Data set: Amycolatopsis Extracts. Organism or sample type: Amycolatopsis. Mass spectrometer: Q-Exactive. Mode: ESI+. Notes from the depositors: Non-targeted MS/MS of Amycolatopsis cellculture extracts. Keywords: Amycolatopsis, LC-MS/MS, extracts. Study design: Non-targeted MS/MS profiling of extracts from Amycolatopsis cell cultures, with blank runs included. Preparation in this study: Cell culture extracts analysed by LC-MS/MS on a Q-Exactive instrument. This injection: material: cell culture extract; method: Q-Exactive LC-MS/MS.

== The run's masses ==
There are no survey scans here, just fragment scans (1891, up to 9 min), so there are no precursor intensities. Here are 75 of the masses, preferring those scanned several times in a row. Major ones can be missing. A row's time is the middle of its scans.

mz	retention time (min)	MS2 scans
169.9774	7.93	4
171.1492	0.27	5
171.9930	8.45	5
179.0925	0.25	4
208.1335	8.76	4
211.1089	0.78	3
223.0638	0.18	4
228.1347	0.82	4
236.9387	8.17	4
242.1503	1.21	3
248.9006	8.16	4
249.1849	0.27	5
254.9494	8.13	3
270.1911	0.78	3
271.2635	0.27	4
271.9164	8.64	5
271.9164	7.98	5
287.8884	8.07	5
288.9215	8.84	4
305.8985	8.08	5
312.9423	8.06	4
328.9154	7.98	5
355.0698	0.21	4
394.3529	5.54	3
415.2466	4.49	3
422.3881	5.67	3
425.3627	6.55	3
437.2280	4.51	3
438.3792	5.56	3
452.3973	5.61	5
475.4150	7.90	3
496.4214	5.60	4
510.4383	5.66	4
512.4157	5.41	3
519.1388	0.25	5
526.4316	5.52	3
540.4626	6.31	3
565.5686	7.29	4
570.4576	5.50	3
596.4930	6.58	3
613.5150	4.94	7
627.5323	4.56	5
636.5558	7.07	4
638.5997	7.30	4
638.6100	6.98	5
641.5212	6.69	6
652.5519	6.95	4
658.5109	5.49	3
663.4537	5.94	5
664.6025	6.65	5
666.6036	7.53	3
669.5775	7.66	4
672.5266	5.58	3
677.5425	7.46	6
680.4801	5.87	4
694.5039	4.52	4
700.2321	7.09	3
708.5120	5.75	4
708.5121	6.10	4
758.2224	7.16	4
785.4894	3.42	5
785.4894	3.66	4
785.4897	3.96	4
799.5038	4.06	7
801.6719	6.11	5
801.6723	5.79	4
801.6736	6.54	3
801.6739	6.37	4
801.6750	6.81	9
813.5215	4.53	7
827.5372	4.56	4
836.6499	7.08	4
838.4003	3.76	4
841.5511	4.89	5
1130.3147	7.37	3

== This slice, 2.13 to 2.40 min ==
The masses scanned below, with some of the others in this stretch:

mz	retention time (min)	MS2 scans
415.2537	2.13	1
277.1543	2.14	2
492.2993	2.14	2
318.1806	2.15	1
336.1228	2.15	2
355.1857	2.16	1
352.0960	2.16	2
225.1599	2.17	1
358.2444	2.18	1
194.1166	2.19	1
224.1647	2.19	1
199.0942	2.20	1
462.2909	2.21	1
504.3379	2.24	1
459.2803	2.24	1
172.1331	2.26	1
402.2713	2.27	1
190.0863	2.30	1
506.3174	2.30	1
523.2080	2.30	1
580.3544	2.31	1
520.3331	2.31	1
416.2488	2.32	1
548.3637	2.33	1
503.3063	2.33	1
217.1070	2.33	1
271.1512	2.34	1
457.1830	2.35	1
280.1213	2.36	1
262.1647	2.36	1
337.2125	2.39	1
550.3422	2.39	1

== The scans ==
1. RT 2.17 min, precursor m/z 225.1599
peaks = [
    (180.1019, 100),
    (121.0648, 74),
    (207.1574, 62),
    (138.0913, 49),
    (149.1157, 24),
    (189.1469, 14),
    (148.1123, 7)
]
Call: Losses from the precursor: C2H7N to 180.1019. Small ions: 148.1123 C10H14N+. No confident formula. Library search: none.

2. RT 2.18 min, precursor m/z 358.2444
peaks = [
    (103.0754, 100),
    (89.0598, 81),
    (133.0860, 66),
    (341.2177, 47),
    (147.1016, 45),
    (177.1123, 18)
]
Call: Likely COCCOCCOCCOCCOCCOCCOCCO (C15H32O8, [M+NH4]+). Likely class: Organooxygen compounds.
Fragment ions:
  89.0598 C4H9O2+
  103.0754 C5H11O2+ (piece *CCOCCOC)
  133.0860 C6H13O3+
  147.1016 C7H15O3+ (piece *CCOCCOCCOC)
  177.1123 C8H17O4+
  341.2177 C15H33O8+ (loss of NH3)
Possible structures for C15H32O8 [M+NH4]+ (probability):
  COCCOCCOCCOCCOCCOCCOCCO 0.76
  not listed 0.24

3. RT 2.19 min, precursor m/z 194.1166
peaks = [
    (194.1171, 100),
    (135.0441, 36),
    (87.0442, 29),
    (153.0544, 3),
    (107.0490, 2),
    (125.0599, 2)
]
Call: Best ion formula, uncertain: C11H16NO2+. A better scan would help confirm this.
Fragment ions:
  87.0442 C4H7O2+
  107.0490 C7H7O+ (loss of C4H9NO)
  125.0599 C7H9O2+ (loss of C4H7N)
  135.0441 C8H7O2+ (loss of C3H9N)
  194.1171 C11H16NO2+ (precursor)

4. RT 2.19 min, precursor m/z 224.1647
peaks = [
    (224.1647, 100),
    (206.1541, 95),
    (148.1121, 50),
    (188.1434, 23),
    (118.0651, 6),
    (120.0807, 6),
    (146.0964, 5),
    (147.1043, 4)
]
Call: C13H22NO2+; most likely C13H21NO2 as [M+H]+. No structure assigned. Likely class: Benzene and substituted derivatives.
Fragment ions:
  118.0651 C8H8N+
  120.0807 C8H10N+
  146.0964 C10H12N+
  148.1121 C10H14N+ (loss of C3H8O2)
  188.1434 C13H18N+ (loss of 2 H2O)
  206.1541 C13H20NO+ (loss of H2O)
  224.1647 C13H22NO2+ (precursor)
Possible structures for C13H21NO2 [M+H]+ (probability):
  1-[N-(2-hydroxypropyl)-4-methylanilino]propan-2-ol, Cc1ccc(N(CC(C)O)CC(C)O)cc1 0.34
  1-[N-(2-hydroxypropyl)-3-methylanilino]propan-2-ol, Cc1cccc(N(CC(C)O)CC(C)O)c1 0.15
  1-[N-(2-hydroxypropyl)-2-methylanilino]propan-2-ol, Cc1ccccc1N(CC(C)O)CC(C)O 0.06
  not listed 0.45

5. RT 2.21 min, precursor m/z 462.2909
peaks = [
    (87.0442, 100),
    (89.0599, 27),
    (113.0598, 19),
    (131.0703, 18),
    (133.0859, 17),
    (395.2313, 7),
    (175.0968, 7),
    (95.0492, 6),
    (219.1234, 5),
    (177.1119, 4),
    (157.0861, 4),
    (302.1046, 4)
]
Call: C19H44NO11+; most likely C19H40O11 as [M+NH4]+. No structure assigned.
Fragment ions:
  87.0442 C4H7O2+
  89.0599 C4H9O2+
  95.0492 C6H7O+
  113.0598 C6H9O2+
  131.0703 C6H11O3+
  133.0859 C6H13O3+
  157.0861 C8H13O3+
  175.0968 C8H15O4+
  177.1119 C8H17O4+
  219.1234 C10H19O5+
Possible structures for C19H40O11 [M+NH4]+ (probability):
  OCCOCCOCCOCCOCCOCCOCCOCCOCCOCO 0.34
  COC(O)COCCOCCOCCOCCOCCOCCOCCOCCO 0.10
  not listed 0.56

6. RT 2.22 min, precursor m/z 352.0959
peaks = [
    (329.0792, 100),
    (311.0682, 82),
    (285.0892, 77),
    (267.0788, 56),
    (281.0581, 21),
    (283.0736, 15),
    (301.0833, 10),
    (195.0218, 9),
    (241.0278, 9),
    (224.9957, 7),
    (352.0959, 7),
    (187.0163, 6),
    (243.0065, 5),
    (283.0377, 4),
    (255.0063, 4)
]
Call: Likely iron adduct ion: FeC14H22N3O4+.

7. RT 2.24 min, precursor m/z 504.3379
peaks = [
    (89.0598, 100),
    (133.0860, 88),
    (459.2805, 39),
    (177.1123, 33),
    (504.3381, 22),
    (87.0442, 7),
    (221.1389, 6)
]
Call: Tentatively CCOCCOCCOCCOCCOCCOCCOCCOCCOCCOCCO (C22H46O11, [M+NH4]+). Likely class: Organooxygen compounds.
Fragment ions:
  87.0442 C4H7O2+
  89.0598 C4H9O2+
  133.0860 C6H13O3+
  177.1123 C8H17O4+
  221.1389 C10H21O5+
  459.2805 C20H43O11+ (loss of C2H7N)
  504.3381 C22H50NO11+ (precursor)
Possible structures for C22H46O11 [M+NH4]+ (probability):
  CCOCCOCCOCCOCCOCCOCCOCCOCCOCCOCCO 0.64
  OCCOCCOCCOCCOCCCCOCCOCCOCCOCCOCCO 0.03
  not listed 0.33

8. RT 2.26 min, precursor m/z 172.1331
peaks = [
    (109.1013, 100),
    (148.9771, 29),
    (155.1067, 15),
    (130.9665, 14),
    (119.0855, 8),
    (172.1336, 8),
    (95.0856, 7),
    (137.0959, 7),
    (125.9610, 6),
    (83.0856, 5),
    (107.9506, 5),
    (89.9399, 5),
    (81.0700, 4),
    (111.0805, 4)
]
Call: C9H18NO2+; most likely C9H14O2 as [M+NH4]+. No structure assigned.
Fragment ions:
  81.0700 C6H9+ (loss of C3H9NO2)
  83.0856 C6H11+ (loss of C3H7NO2)
  95.0856 C7H11+ (loss of C2H7NO2)
  109.1013 C8H13+ (loss of CH5NO2)
  111.0805 C7H11O+ (loss of C2H7NO)
  119.0855 C9H11+ (loss of 2 H2O + NH3)
  137.0959 C9H13O+ (loss of H2O + NH3)
  155.1067 C9H15O2+ (loss of NH3)
  172.1336 C9H18NO2+ (precursor)

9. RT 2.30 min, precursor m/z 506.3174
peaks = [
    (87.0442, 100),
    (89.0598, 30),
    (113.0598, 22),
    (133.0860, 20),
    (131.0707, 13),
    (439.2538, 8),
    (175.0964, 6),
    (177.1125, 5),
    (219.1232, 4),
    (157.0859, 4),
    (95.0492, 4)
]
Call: Best ion formula, uncertain: C21H48NO12+. Likely class: Organooxygen compounds.
Fragment ions:
  87.0442 C4H7O2+
  89.0598 C4H9O2+
  95.0492 C6H7O+
  113.0598 C6H9O2+
  131.0707 C6H11O3+
  133.0860 C6H13O3+
  157.0859 C8H13O3+
  175.0964 C8H15O4+
  177.1125 C8H17O4+
  219.1232 C10H19O5+
  439.2538 C20H39O10+
Possible structures for C21H44O12 [M+NH4]+ (probability):
  OCCOCCOCC(COCCOCCO)(COCCOCCO)COCCOCCO 0.10
  COC(O)COCCOCCOCCOCCOCCOCCOCCOCCOCCO 0.05
  not listed 0.85

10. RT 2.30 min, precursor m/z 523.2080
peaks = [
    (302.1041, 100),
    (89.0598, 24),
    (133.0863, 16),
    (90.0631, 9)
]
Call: Small ions: 133.0863 C6H13O3+, 89.0598 C4H9O2+. Candidate ion formulas, none certain: C28H31N2O8+, score 0.14. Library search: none.

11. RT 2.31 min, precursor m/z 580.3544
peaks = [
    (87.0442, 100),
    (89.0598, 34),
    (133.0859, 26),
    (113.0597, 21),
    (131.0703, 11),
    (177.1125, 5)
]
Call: Best ion formula, uncertain: C24H54NO14+. Likely class: Organooxygen compounds.
Fragment ions:
  87.0442 C4H7O2+
  89.0598 C4H9O2+
  113.0597 C6H9O2+
  131.0703 C6H11O3+
  133.0859 C6H13O3+
  177.1125 C8H17O4+
Possible structures for C24H50O14 [M+NH4]+ (probability):
  OCCOCCOCCOCCOCCOCCOCCOCCOCCOCCOCCOCCOO 0.20
  OCCOCCOCCOCCOCCOCCOOCCOCCOCCOCCOCCOCCO 0.04
  not listed 0.76

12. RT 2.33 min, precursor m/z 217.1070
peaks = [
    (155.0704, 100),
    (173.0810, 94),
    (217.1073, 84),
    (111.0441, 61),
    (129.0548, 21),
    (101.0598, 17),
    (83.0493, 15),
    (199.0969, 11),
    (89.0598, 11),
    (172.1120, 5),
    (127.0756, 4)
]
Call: [M+H]+ of C10H16O5; a weak lead is Lactone G (AA-DEG), O=C1CCCCC(=O)OCCOCCO1 or something close to it.
Fragment ions:
  83.0493 C5H7O+
  89.0598 C4H9O2+
  101.0598 C5H9O2+
  111.0441 C6H7O2+
  127.0756 C7H11O2+ (loss of C3H6O3)
  129.0548 C6H9O3+ (loss of C4H8O2)
  155.0704 C8H11O3+ (loss of C2H6O2)
  173.0810 C8H13O4+ (loss of C2H4O)
  199.0969 C10H15O4+ (loss of H2O)
  217.1073 C10H17O5+ (precursor)
Possible structures for C10H16O5 [M+H]+ (probability):
  Lactone G (AA-DEG), O=C1CCCCC(=O)OCCOCCO1 0.39
  not listed 0.61

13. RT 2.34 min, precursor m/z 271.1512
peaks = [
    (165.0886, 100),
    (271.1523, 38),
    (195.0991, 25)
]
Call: Best ion formula, uncertain: C12H24NaO5+. Another ion of the same compound would help confirm this.
Fragment ions:
  165.0886 C8H14NaO2+
  195.0991 C9H16NaO3+ (loss of C3H8O2)
  271.1523 C12H24NaO5+ (precursor)

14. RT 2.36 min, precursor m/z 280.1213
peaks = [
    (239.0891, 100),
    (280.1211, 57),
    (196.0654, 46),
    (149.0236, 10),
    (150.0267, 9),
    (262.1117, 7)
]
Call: Best ion formula, uncertain: C12H18N5OS+. A better scan would help confirm this.

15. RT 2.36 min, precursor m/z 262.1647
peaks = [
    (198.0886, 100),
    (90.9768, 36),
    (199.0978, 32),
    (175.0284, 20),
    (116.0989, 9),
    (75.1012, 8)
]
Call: Best ion formula, uncertain: C12H24NO5+. A better scan would help confirm this.
Fragment ions:
  198.0886 C10H14O4+•

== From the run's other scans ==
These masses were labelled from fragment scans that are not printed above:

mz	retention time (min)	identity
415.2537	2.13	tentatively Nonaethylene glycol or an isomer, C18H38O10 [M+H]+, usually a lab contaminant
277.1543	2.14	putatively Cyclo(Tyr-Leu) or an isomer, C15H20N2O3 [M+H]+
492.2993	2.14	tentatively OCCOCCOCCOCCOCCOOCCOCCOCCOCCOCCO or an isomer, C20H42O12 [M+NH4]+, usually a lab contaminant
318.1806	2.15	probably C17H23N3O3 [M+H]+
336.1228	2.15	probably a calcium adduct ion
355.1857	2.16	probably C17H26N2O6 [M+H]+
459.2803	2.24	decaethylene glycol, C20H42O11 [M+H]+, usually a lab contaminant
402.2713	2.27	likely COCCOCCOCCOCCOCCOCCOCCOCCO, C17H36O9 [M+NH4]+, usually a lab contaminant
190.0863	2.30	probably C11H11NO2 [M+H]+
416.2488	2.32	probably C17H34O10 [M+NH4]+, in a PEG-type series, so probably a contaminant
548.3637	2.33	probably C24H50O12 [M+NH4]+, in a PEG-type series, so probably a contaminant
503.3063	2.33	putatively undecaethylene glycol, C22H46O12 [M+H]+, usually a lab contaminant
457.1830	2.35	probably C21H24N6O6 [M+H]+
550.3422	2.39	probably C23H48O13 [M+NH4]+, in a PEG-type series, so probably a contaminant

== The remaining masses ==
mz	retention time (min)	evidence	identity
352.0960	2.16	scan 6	probably an iron adduct ion
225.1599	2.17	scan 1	unassigned
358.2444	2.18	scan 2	likely COCCOCCOCCOCCOCCOCCOCCO, C15H32O8 [M+NH4]+, usually a lab contaminant
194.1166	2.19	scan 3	tentatively C11H16NO2+
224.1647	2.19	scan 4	probably C13H21NO2 [M+H]+
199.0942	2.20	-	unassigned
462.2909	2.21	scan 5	probably C19H40O11 [M+NH4]+, in a PEG-type series, so probably a contaminant
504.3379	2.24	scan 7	tentatively CCOCCOCCOCCOCCOCCOCCOCCOCCOCCOCCO, C22H46O11 [M+NH4]+, usually a lab contaminant
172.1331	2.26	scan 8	probably C9H14O2 [M+NH4]+
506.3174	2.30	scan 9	tentatively C21H48NO12+, in a PEG-type series, so probably a contaminant
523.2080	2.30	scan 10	unassigned
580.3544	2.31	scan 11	tentatively C24H54NO14+
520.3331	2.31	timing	probably [M+NH4]+ of the molecule that gives 503.3063 (putatively undecaethylene glycol), usually a lab contaminant
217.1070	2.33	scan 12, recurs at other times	tentatively Lactone G (AA-DEG) or an isomer, C10H16O5 [M+H]+, usually a lab contaminant (perhaps background, or a peak's tail)
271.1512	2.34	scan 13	tentatively C12H24NaO5+
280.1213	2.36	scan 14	tentatively C12H18N5OS+
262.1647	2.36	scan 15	tentatively C12H24NO5+
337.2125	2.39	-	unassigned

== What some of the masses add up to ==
- At 2.33 min, 2 masses probably come from one molecule, putatively undecaethylene glycol (C22H46O12), usually a lab contaminant: 503.3063 [M+H]+ and 520.3331 [M+NH4]+.